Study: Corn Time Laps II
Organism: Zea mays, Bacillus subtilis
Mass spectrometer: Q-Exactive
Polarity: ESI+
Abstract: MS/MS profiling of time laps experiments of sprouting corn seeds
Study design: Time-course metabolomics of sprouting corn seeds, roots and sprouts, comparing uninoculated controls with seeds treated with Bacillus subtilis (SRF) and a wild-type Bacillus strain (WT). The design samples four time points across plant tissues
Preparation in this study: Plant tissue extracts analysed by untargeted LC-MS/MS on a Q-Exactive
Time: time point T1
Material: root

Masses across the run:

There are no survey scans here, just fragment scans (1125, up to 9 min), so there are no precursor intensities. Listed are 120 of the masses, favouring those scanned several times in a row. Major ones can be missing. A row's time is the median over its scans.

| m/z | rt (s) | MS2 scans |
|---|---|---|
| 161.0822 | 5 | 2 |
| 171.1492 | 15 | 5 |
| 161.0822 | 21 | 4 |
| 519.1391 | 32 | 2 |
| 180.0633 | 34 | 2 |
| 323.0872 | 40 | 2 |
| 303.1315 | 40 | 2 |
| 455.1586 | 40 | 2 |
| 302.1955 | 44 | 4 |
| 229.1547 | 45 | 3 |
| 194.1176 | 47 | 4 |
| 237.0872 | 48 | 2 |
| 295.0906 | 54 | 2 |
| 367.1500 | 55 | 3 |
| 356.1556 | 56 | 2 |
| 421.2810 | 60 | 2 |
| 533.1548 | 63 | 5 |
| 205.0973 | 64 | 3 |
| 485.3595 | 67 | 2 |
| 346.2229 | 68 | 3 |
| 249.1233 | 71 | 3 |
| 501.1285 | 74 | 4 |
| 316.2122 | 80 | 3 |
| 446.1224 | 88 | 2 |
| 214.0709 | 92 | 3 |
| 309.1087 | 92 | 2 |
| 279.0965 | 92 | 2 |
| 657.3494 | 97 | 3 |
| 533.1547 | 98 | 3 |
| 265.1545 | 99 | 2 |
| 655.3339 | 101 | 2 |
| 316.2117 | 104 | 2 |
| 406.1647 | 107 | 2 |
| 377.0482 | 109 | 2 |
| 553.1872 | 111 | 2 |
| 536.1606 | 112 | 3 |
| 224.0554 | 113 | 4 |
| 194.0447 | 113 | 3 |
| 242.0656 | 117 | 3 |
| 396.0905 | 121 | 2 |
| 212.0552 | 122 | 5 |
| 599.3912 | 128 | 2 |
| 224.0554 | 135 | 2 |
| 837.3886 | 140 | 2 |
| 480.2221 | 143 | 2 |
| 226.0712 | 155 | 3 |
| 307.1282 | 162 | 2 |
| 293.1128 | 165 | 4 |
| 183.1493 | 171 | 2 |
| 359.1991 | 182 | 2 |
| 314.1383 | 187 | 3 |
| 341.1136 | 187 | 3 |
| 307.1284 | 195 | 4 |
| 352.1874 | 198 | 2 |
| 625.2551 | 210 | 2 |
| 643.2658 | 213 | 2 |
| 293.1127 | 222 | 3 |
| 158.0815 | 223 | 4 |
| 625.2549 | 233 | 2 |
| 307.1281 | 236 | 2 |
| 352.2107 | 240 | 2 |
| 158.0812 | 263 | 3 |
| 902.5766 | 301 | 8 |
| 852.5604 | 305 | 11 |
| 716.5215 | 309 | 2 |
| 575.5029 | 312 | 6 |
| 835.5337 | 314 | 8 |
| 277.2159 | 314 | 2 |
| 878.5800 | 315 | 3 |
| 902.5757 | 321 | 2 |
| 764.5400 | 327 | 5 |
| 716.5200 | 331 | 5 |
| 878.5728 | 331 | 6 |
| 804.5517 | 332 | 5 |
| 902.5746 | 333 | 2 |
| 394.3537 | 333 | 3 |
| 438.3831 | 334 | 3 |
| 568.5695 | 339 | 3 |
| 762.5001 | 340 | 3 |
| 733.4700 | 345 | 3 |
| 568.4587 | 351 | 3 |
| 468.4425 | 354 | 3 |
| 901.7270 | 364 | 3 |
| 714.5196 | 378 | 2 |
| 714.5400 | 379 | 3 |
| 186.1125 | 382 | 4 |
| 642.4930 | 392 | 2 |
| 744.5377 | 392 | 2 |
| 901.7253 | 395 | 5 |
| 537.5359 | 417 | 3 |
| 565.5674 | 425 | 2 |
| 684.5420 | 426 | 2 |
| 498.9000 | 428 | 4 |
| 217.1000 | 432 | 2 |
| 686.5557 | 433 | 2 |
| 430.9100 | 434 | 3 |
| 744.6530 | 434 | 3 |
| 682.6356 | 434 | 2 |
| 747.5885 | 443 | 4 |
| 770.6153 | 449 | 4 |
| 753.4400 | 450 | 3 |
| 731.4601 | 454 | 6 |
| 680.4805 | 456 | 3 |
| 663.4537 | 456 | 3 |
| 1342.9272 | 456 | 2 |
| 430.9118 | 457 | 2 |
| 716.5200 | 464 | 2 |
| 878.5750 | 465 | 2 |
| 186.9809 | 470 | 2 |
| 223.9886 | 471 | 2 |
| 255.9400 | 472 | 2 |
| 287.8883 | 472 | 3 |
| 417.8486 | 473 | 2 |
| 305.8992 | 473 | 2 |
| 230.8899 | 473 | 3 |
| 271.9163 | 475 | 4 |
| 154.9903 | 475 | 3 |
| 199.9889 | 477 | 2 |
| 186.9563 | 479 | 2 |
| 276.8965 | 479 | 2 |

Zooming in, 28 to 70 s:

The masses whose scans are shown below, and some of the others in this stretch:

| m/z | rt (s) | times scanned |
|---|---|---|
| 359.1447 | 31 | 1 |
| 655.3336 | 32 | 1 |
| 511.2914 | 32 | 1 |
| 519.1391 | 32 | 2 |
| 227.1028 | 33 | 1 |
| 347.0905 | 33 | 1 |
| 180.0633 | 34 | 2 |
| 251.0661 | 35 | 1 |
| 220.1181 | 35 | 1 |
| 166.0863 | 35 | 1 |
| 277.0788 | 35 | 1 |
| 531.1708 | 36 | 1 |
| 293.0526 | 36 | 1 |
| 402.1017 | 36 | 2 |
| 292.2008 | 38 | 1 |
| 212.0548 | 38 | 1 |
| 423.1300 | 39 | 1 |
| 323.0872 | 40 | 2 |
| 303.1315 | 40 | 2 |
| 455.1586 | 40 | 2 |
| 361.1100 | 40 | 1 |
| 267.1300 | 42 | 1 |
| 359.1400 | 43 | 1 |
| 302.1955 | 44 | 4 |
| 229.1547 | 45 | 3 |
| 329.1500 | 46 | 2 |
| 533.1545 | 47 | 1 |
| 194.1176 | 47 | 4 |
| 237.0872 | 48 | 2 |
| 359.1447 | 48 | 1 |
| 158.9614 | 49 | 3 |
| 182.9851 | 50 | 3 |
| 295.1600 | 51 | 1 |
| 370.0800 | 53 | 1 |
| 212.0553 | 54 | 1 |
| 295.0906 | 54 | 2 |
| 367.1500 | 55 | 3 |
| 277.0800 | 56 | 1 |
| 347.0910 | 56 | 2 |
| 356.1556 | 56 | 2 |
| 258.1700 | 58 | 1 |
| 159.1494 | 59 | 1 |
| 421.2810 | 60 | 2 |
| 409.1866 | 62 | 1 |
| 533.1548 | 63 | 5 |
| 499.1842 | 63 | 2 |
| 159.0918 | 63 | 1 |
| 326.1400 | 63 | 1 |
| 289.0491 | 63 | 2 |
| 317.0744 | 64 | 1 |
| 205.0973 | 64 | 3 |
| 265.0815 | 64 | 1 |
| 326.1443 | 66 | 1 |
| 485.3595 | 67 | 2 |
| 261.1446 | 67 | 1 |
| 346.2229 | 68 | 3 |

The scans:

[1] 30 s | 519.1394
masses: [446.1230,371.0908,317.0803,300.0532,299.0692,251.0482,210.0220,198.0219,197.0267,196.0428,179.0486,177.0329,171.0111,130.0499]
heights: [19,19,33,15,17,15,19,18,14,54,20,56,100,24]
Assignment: C19H27N4O11S+; most likely C19H26N4O11S as [M+H]+. No structure assigned.
Peaks: 130.0499 = C5H8NO3+ | 171.0111 = C7H7O3S+ | 196.0428 = C9H10NO2S+ | 197.0267 = C9H9O3S+ | 198.0219 = C8H8NO3S+ | 210.0220 = C9H8NO3S+ | 299.0692 = C12H15N2O5S+ | 300.0532 = C12H14NO6S+ | 317.0803 = C12H17N2O6S+ | 371.0908 = C15H19N2O7S+ | 446.1230 = C17H24N3O9S+ loss of C2H3NO2

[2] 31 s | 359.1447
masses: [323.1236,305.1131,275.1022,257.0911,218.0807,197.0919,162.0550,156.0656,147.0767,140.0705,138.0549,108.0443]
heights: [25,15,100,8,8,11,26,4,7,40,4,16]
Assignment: C15H23N2O8+; most likely C15H22N2O8 as [M+H]+. No structure assigned.
Peaks: 108.0443 = C6H6NO+ | 138.0549 = C7H8NO2+ | 140.0705 = C7H10NO2+ | 147.0767 = C5H11N2O3+ | 156.0656 = C7H10NO3+ | 162.0550 = C9H8NO2+ | 197.0919 = C9H13N2O3+ | 218.0807 = C12H12NO3+ | 257.0911 = C14H13N2O3+ | 275.1022 = C14H15N2O4+ | 305.1131 = C15H17N2O5+ loss of 3 H2O | 323.1236 = C15H19N2O6+ loss of 2 H2O

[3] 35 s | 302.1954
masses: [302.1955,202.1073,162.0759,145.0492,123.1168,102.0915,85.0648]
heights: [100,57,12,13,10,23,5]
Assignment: [M+H]+ of C15H27NO5, probably CC1(C)CC(O)CC(C)(C)N1CCOC(=O)CCC(=O)O.
Ranked candidates for C15H27NO5 [M+H]+: CC1(C)CC(O)CC(C)(C)N1CCOC(=O)CCC(=O)O, p=0.73 | none of these, p=0.27
Peaks: 85.0648 = C5H9O+ | 102.0915 = C5H12NO+ | 123.1168 = C9H15+ | 145.0492 = C6H9O4+ (piece *CCOC(=O)CCC(=O)O) | 162.0759 = C6H12NO4+ | 202.1073 = C9H16NO4+ | 302.1955 = C15H28NO5+ (precursor)

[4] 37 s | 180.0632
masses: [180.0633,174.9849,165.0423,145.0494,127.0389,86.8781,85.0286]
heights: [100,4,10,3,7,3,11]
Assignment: Small ions: 127.0389 C6H7O3+, 85.0286 C4H5O2+. Formula: undetermined. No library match.

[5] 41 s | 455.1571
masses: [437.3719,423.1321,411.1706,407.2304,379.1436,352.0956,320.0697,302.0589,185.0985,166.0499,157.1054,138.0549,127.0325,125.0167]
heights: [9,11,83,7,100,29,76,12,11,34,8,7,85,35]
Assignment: Neutral losses: CH4O to 423.1321. Small ions: 138.0549 C7H8NO2+. Formula: undetermined. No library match.

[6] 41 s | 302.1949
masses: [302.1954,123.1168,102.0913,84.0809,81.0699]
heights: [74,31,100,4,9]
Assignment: Tentatively CC1(C)CC(OC(=O)CCC(=O)O)CC(C)(C)N1CCO (C15H27NO5, [M+H]+).
Ranked candidates for C15H27NO5 [M+H]+: CC1(C)CC(OC(=O)CCC(=O)O)CC(C)(C)N1CCO, p=0.55 | CC1(C)CC(O)CC(C)(C)N1CCOC(=O)CCC(=O)O, p=0.07 | CCON1C(C)(C)CC(OC(=O)CCC(=O)O)CC1(C)C, p=0.03 | none of these, p=0.35
Peaks: 81.0699 = C6H9+ | 84.0809 = C5H10N+ | 102.0913 = C5H12NO+ | 123.1168 = C9H15+ | 302.1954 = C15H28NO5+ (precursor)

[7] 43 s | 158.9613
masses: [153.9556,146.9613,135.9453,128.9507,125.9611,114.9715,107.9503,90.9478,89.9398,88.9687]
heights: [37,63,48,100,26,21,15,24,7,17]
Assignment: Likely salt cluster ion.

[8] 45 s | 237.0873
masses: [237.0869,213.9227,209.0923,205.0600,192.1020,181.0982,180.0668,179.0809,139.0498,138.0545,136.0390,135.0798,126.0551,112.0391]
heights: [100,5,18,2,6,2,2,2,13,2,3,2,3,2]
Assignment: Ion formula C11H13N2O4+; adduct and structure open.
Peaks: 112.0391 = C5H6NO2+ | 126.0551 = C6H8NO2+ | 135.0798 = C9H11O+ | 136.0390 = C7H6NO2+ | 138.0545 = C7H8NO2+ loss of C4H5NO2 | 139.0498 = C6H7N2O2+ loss of C5H6O2 | 179.0809 = C9H11N2O2+ loss of C2H2O2 | 205.0600 = C10H9N2O3+ loss of CH4O | 209.0923 = C10H13N2O3+ loss of CO | 237.0869 = C11H13N2O4+ (precursor)

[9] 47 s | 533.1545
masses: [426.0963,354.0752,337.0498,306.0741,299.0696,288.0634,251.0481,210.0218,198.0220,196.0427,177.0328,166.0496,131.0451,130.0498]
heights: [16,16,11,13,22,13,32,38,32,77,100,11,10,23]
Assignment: C20H29N4O11S+; most likely C20H28N4O11S as [M+H]+. No structure assigned.
Peaks: 130.0498 = C5H8NO3+ | 131.0451 = C4H7N2O3+ | 166.0496 = C8H8NO3+ | 196.0427 = C9H10NO2S+ | 198.0220 = C8H8NO3S+ | 210.0218 = C9H8NO3S+ | 299.0696 = C12H15N2O5S+ | 306.0741 = C10H16N3O6S+ | 354.0752 = C14H16N3O6S+ | 426.0963 = C17H20N3O8S+

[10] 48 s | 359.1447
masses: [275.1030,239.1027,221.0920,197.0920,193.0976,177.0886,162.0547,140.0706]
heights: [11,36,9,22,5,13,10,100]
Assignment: Neutral losses: C6H10O5 to 197.0920. Tentative formulas, best first: C15H23N2O8+, score 0.79. Under C15H23N2O8+: assigned ions: 275.1030 C14H15N2O4+, 239.1027 C11H15N2O4+, 221.0920 C11H13N2O3+, 197.0920 C9H13N2O3+, 193.0976 C10H13N2O2+, 162.0547 C9H8NO2+, 140.0706 C7H10NO2+. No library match.

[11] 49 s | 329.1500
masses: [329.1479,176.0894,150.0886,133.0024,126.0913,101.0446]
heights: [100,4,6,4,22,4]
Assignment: Small ions: 126.0913 C7H12NO+. Tentative formulas, best first: C18H21N2O4+, score 0.27. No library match.

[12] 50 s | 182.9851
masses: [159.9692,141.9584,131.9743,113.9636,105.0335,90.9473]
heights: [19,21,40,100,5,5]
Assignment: Likely inorganic or metal-containing ion.

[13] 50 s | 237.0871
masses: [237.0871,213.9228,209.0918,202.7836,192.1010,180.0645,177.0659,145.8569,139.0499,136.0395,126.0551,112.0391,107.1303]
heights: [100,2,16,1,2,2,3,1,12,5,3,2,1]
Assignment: Ion formula C11H13N2O4+; adduct and structure open. A better scan would help confirm this.
Peaks: 112.0391 = C5H6NO2+ | 126.0551 = C6H8NO2+ | 136.0395 = C7H6NO2+ | 139.0499 = C6H7N2O2+ loss of C5H6O2 | 177.0659 = C9H9N2O2+ loss of C2H4O2 | 180.0645 = C9H10NO3+ loss of C2H3NO | 209.0918 = C10H13N2O3+ loss of CO | 237.0871 = C11H13N2O4+ (precursor)

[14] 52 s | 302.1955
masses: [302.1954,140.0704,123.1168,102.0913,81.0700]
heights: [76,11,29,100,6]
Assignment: Tentatively CC1(C)CC(OC(=O)CCC(=O)O)CC(C)(C)N1CCO (C15H27NO5, [M+H]+).
Ranked candidates for C15H27NO5 [M+H]+: CC1(C)CC(OC(=O)CCC(=O)O)CC(C)(C)N1CCO, p=0.65 | CC1(C)CC(O)CC(C)(C)N1CCOC(=O)CCC(=O)O, p=0.05 | CCON1C(C)(C)CC(OC(=O)CCC(=O)O)CC1(C)C, p=0.04 | CC(O)N1C(C)(C)CC(OC(=O)CCC(=O)O)CC1(C)C, p=0.03 | none of these, p=0.23
Peaks: 81.0700 = C6H9+ | 102.0913 = C5H12NO+ | 123.1168 = C9H15+ | 140.0704 = C7H10NO2+ | 302.1954 = C15H28NO5+ (precursor)

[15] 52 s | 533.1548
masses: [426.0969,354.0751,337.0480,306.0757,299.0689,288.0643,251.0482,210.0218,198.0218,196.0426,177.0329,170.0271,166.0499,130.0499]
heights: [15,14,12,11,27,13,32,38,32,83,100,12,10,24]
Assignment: C20H29N4O11S+; most likely C20H28N4O11S as [M+H]+. No structure assigned.
Peaks: 130.0499 = C5H8NO3+ | 166.0499 = C8H8NO3+ | 170.0271 = C7H8NO2S+ | 196.0426 = C9H10NO2S+ | 198.0218 = C8H8NO3S+ | 210.0218 = C9H8NO3S+ | 299.0689 = C12H15N2O5S+ | 337.0480 = C14H13N2O6S+ | 354.0751 = C14H16N3O6S+ | 426.0969 = C17H20N3O8S+

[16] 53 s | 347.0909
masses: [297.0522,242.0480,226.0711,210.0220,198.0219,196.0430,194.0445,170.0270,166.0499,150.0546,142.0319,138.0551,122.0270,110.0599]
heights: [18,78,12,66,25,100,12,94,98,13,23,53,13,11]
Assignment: C13H19N2O7S+; most likely C13H18N2O7S as [M+H]+. No structure assigned.
Peaks: 110.0599 = C6H8NO+ | 122.0270 = C3H8NO2S+ | 138.0551 = C7H8NO2+ | 142.0319 = C6H8NOS+ | 150.0546 = C8H8NO2+ | 166.0499 = C8H8NO3+ | 170.0270 = C7H8NO2S+ | 194.0445 = C9H8NO4+ | 196.0430 = C9H10NO2S+ | 198.0219 = C8H8NO3S+ | 210.0220 = C9H8NO3S+ | 226.0711 = C10H12NO5+ | 242.0480 = C10H12NO4S+

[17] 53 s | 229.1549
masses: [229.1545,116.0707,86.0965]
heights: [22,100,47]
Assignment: [M+H]+ of C11H20N2O3; a weak lead is H-Ile-Pro-OH, CCC(C)C(N)C(=O)N1CCCC1C(=O)O or something close to it.
Ranked candidates for C11H20N2O3 [M+H]+: H-Ile-Pro-OH, CCC(C)C(N)C(=O)N1CCCC1C(=O)O, p=0.40 | Leucylproline, CC(C)CC(N)C(=O)N1CCCC1C(=O)O, p=0.13 | none of these, p=0.47
Peaks: 86.0965 = C5H12N+ | 116.0707 = C5H10NO2+ | 229.1545 = C11H21N2O3+ (precursor)

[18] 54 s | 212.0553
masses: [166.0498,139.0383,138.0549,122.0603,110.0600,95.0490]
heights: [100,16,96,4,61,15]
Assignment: [M+H]+ of C9H9NO5, probably DIMBOA, COc1ccc2c(c1)OC(O)C(=O)N2O.
Ranked candidates for C9H9NO5 [M+H]+: DIMBOA, COc1ccc2c(c1)OC(O)C(=O)N2O, p=0.71 | 2,5-dihydroxy-7-methoxy-4H-1,4-benzoxazin-3-one, COc1cc(O)c2c(c1)OC(O)C(=O)N2, p=0.03 | none of these, p=0.26
Peaks: 95.0490 = C6H7O+ | 110.0600 = C6H8NO+ | 122.0603 = C7H8NO+ loss of C2H2O4 | 138.0549 = C7H8NO2+ loss of C2H2O3 | 139.0383 = C7H7O3+ loss of C2H3NO2 | 166.0498 = C8H8NO3+ loss of CH2O2

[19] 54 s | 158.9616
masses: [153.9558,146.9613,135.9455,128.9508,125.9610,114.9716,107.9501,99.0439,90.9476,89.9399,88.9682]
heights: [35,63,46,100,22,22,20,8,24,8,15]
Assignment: Likely salt cluster ion.

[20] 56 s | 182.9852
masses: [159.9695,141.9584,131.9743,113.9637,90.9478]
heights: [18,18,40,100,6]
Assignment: Likely inorganic or metal-containing ion.

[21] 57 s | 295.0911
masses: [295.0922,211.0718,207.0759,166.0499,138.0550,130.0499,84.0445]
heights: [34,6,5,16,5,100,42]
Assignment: C13H15N2O6+; most likely C13H14N2O6 as [M+H]+. No structure assigned.
Peaks: 84.0445 = C4H6NO+ | 130.0499 = C5H8NO3+ | 138.0550 = C7H8NO2+ | 166.0499 = C8H8NO3+ | 207.0759 = C10H11N2O3+ loss of C3H4O3 | 211.0718 = C9H11N2O4+ loss of C4H4O2 | 295.0922 = C13H15N2O6+ (precursor)

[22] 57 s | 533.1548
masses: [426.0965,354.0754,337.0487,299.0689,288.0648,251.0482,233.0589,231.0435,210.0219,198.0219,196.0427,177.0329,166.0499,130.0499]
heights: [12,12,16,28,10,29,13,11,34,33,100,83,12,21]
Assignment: C20H29N4O11S+; most likely C20H28N4O11S as [M+H]+. No structure assigned.
Peaks: 130.0499 = C5H8NO3+ | 166.0499 = C8H8NO3+ | 196.0427 = C9H10NO2S+ | 198.0219 = C8H8NO3S+ | 210.0219 = C9H8NO3S+ | 299.0689 = C12H15N2O5S+ | 337.0487 = C14H13N2O6S+ | 354.0754 = C14H16N3O6S+ | 426.0965 = C17H20N3O8S+

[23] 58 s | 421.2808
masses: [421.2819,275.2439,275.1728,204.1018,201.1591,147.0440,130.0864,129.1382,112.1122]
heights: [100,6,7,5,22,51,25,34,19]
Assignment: C22H37N4O4+; most likely C22H36N4O4 as [M+H]+. No structure assigned.
Peaks: 112.1122 = C7H14N+ | 129.1382 = C7H17N2+ | 130.0864 = C6H12NO2+ | 147.0440 = C9H7O2+ | 201.1591 = C10H21N2O2+ | 204.1018 = C12H14NO2+ | 275.2439 = C13H31N4O2+ | 421.2819 = C22H37N4O4+ (precursor)

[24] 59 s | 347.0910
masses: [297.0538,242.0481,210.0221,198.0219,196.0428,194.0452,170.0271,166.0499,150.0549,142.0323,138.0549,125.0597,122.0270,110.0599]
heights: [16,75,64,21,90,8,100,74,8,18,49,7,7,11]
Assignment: C13H19N2O7S+; most likely C13H18N2O7S as [M+H]+. No structure assigned.
Peaks: 110.0599 = C6H8NO+ | 122.0270 = C3H8NO2S+ | 125.0597 = C7H9O2+ | 138.0549 = C7H8NO2+ | 142.0323 = C6H8NOS+ | 150.0549 = C8H8NO2+ | 166.0499 = C8H8NO3+ | 170.0271 = C7H8NO2S+ | 194.0452 = C9H8NO4+ | 196.0428 = C9H10NO2S+ | 198.0219 = C8H8NO3S+ | 210.0221 = C9H8NO3S+ | 242.0481 = C10H12NO4S+ | 297.0538 = C12H13N2O5S+

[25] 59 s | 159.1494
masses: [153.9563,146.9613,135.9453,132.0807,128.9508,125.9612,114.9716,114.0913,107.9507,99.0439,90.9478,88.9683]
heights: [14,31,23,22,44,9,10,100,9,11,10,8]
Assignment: C8H19N2O+; most likely C8H18N2O as [M+H]+. No structure assigned. Much of the strong signal is not assigned to this ion.

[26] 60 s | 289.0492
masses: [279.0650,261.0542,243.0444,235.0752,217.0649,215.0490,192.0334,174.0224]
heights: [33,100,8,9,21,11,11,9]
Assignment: Neutral losses: CO to 261.0542, C2H2O3 to 215.0490. Formula: undetermined. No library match.

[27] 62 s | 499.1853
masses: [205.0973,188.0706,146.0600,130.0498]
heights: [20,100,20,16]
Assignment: Tentative composition C24H27N4O8+.
Peaks: 130.0498 = C5H8NO3+ | 146.0600 = C9H8NO+ | 188.0706 = C11H10NO2+ | 205.0973 = C11H13N2O2+

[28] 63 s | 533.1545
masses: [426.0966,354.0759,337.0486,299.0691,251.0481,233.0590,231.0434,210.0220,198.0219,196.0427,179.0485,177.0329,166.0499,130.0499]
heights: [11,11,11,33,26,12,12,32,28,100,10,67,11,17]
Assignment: C20H29N4O11S+; most likely C20H28N4O11S as [M+H]+. No structure assigned. Likely class: Carboxylic acids and derivatives.
Peaks: 130.0499 = C5H8NO3+ | 166.0499 = C8H8NO3+ | 196.0427 = C9H10NO2S+ | 198.0219 = C8H8NO3S+ | 210.0220 = C9H8NO3S+ | 299.0691 = C12H15N2O5S+ | 337.0486 = C14H13N2O6S+ | 354.0759 = C14H16N3O6S+ | 426.0966 = C17H20N3O8S+

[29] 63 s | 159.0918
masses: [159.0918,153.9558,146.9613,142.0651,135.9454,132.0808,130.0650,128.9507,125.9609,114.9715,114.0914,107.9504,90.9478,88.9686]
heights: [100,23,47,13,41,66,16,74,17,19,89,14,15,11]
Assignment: Ion formula C10H11N2+; adduct and structure open. Much of the strong signal is not assigned to this ion.

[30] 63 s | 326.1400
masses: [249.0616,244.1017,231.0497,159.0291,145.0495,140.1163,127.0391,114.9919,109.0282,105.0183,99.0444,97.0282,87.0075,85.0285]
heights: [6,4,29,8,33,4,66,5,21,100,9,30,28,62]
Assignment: Small ions: 127.0391 C6H7O3+, 105.0183 C3H5O4+, 99.0444 C5H7O2+, 87.0075 C3H3O3+, 85.0285 C4H5O2+. Tentative formulas, best first: C19H20NO4+, score 0.26. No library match.

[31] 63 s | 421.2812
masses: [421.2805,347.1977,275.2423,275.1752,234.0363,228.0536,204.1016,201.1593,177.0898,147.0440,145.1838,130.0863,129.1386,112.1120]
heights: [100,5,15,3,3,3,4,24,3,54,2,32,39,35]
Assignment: C22H37N4O4+; most likely C22H36N4O4 as [M+H]+. No structure assigned.
Peaks: 112.1120 = C7H14N+ | 129.1386 = C7H17N2+ | 130.0863 = C6H12NO2+ | 147.0440 = C9H7O2+ | 201.1593 = C10H21N2O2+ | 204.1016 = C12H14NO2+ | 275.1752 = C16H23N2O2+ | 347.1977 = C19H27N2O4+ loss of C3H10N2 | 421.2805 = C22H37N4O4+ (precursor)

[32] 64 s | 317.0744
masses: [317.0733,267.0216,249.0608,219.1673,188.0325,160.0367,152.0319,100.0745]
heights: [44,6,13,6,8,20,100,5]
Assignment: Tentative composition C13H14N2NaO6+. This ion alone may not settle the call.
Peaks: 152.0319 = C5H7NNaO3+ | 160.0367 = C7H7NNaO2+ | 188.0325 = C8H7NNaO3+ | 249.0608 = C10H12NNaO5+• | 317.0733 = C13H14N2NaO6+ (precursor)

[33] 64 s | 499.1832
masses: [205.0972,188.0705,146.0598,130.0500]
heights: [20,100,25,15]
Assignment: Tentative composition C24H27N4O8+.
Peaks: 130.0500 = C5H8NO3+ | 146.0598 = C9H8NO+ | 188.0705 = C11H10NO2+ | 205.0972 = C11H13N2O2+

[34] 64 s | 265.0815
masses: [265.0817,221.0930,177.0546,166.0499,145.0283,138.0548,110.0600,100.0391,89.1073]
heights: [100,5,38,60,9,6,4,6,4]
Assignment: Tentative composition C12H13N2O5+. A better scan would help confirm this.
Peaks: 100.0391 = C4H6NO2+ | 110.0600 = C6H8NO+ | 138.0548 = C7H8NO2+ | 145.0283 = C9H5O2+ | 166.0499 = C8H8NO3+ loss of C4H5NO2 | 177.0546 = C10H9O3+ loss of C2H4N2O2 | 221.0930 = C11H13N2O3+ loss of CO2 | 265.0817 = C12H13N2O5+ (precursor)

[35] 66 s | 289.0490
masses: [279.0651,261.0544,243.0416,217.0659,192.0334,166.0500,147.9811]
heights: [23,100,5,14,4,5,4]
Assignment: Neutral losses: CO to 261.0544. Tentative formulas, best first: C10H13N2O6S+, score 0.61. The first would be C10H12N2O6S as [M+H]+. Under C10H13N2O6S+: peaks explained: 261.0544 C9H13N2O5S+, 192.0334 C6H10NO4S+, 166.0500 C8H8NO3+. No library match.

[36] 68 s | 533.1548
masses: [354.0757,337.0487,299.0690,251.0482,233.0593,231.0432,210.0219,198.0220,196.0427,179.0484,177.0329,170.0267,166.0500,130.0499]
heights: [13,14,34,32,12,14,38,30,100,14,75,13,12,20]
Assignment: C20H29N4O11S+; most likely C20H28N4O11S as [M+H]+. No structure assigned.
Peaks: 130.0499 = C5H8NO3+ | 166.0500 = C8H8NO3+ | 170.0267 = C7H8NO2S+ | 196.0427 = C9H10NO2S+ | 198.0220 = C8H8NO3S+ | 210.0219 = C9H8NO3S+ | 299.0690 = C12H15N2O5S+ | 337.0487 = C14H13N2O6S+ | 354.0757 = C14H16N3O6S+

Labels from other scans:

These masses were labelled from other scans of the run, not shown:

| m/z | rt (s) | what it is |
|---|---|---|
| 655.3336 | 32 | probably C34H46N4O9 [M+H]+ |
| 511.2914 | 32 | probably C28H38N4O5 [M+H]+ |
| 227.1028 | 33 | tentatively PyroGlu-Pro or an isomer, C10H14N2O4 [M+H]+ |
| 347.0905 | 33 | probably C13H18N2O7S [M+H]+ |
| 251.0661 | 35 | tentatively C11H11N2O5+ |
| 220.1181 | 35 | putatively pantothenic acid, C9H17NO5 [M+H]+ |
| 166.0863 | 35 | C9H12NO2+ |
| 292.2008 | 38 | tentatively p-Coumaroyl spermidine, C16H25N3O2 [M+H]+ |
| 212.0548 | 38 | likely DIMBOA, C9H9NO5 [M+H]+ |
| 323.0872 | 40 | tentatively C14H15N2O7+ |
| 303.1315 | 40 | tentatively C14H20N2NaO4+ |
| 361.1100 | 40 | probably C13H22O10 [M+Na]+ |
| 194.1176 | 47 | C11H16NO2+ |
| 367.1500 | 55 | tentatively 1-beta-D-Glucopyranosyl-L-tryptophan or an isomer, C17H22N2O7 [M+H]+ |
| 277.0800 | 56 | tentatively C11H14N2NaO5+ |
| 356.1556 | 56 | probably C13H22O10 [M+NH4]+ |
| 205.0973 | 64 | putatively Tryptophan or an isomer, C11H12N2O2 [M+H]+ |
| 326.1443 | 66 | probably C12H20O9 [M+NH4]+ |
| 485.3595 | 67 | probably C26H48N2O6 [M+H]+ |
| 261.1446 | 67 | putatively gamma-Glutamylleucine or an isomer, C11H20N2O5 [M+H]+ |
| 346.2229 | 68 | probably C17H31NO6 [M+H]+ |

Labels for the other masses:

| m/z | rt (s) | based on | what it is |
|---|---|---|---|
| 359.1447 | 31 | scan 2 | probably C15H22N2O8 [M+H]+ |
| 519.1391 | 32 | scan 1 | probably C19H26N4O11S [M+H]+ |
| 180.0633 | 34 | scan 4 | unknown |
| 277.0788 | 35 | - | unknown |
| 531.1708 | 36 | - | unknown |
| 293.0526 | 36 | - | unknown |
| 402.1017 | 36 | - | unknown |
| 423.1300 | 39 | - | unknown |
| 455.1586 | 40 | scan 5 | unknown |
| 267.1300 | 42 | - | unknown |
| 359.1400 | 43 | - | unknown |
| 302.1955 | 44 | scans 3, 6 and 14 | likely CC1(C)CC(O)CC(C)(C)N1CCOC(=O)CCC(=O)O, C15H27NO5 [M+H]+, usually a lab contaminant |
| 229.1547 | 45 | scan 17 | tentatively H-Ile-Pro-OH or an isomer, C11H20N2O3 [M+H]+ |
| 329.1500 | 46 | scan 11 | unknown |
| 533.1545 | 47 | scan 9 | probably C20H28N4O11S [M+H]+ |
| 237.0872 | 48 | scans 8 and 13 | C11H13N2O4+ |
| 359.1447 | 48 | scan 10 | unknown |
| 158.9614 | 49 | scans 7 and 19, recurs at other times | probably a salt cluster ion (perhaps background, or a peak's tail) |
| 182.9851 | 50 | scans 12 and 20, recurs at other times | probably an inorganic or metal-containing ion (perhaps background, or a peak's tail) |
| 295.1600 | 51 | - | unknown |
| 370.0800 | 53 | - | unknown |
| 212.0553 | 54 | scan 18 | likely DIMBOA, C9H9NO5 [M+H]+ |
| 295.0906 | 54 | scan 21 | probably C13H14N2O6 [M+H]+ |
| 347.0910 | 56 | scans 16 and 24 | probably C13H18N2O7S [M+H]+ |
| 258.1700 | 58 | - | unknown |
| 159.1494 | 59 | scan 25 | probably C8H18N2O [M+H]+ (the spectrum may be mixed) |
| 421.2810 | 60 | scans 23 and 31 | probably C22H36N4O4 [M+H]+ |
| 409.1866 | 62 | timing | probably [2M+H]+ of the molecule that gives 205.0973 (putatively Tryptophan or an isomer) |
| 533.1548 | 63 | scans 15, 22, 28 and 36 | probably C20H28N4O11S [M+H]+ |
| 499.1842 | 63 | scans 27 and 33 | tentatively C24H27N4O8+ |
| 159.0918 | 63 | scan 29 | probably C10H11N2+ (the spectrum may be mixed) |
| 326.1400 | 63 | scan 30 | unknown |
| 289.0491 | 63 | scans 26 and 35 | unknown |
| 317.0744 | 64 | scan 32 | tentatively C13H14N2NaO6+ |
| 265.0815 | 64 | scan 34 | tentatively C12H13N2O5+ |

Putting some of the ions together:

- At 64 s, 2 masses probably come from one molecule, putatively Tryptophan or an isomer (C11H12N2O2): 205.0973 [M+H]+ and 409.1866 [2M+H]+.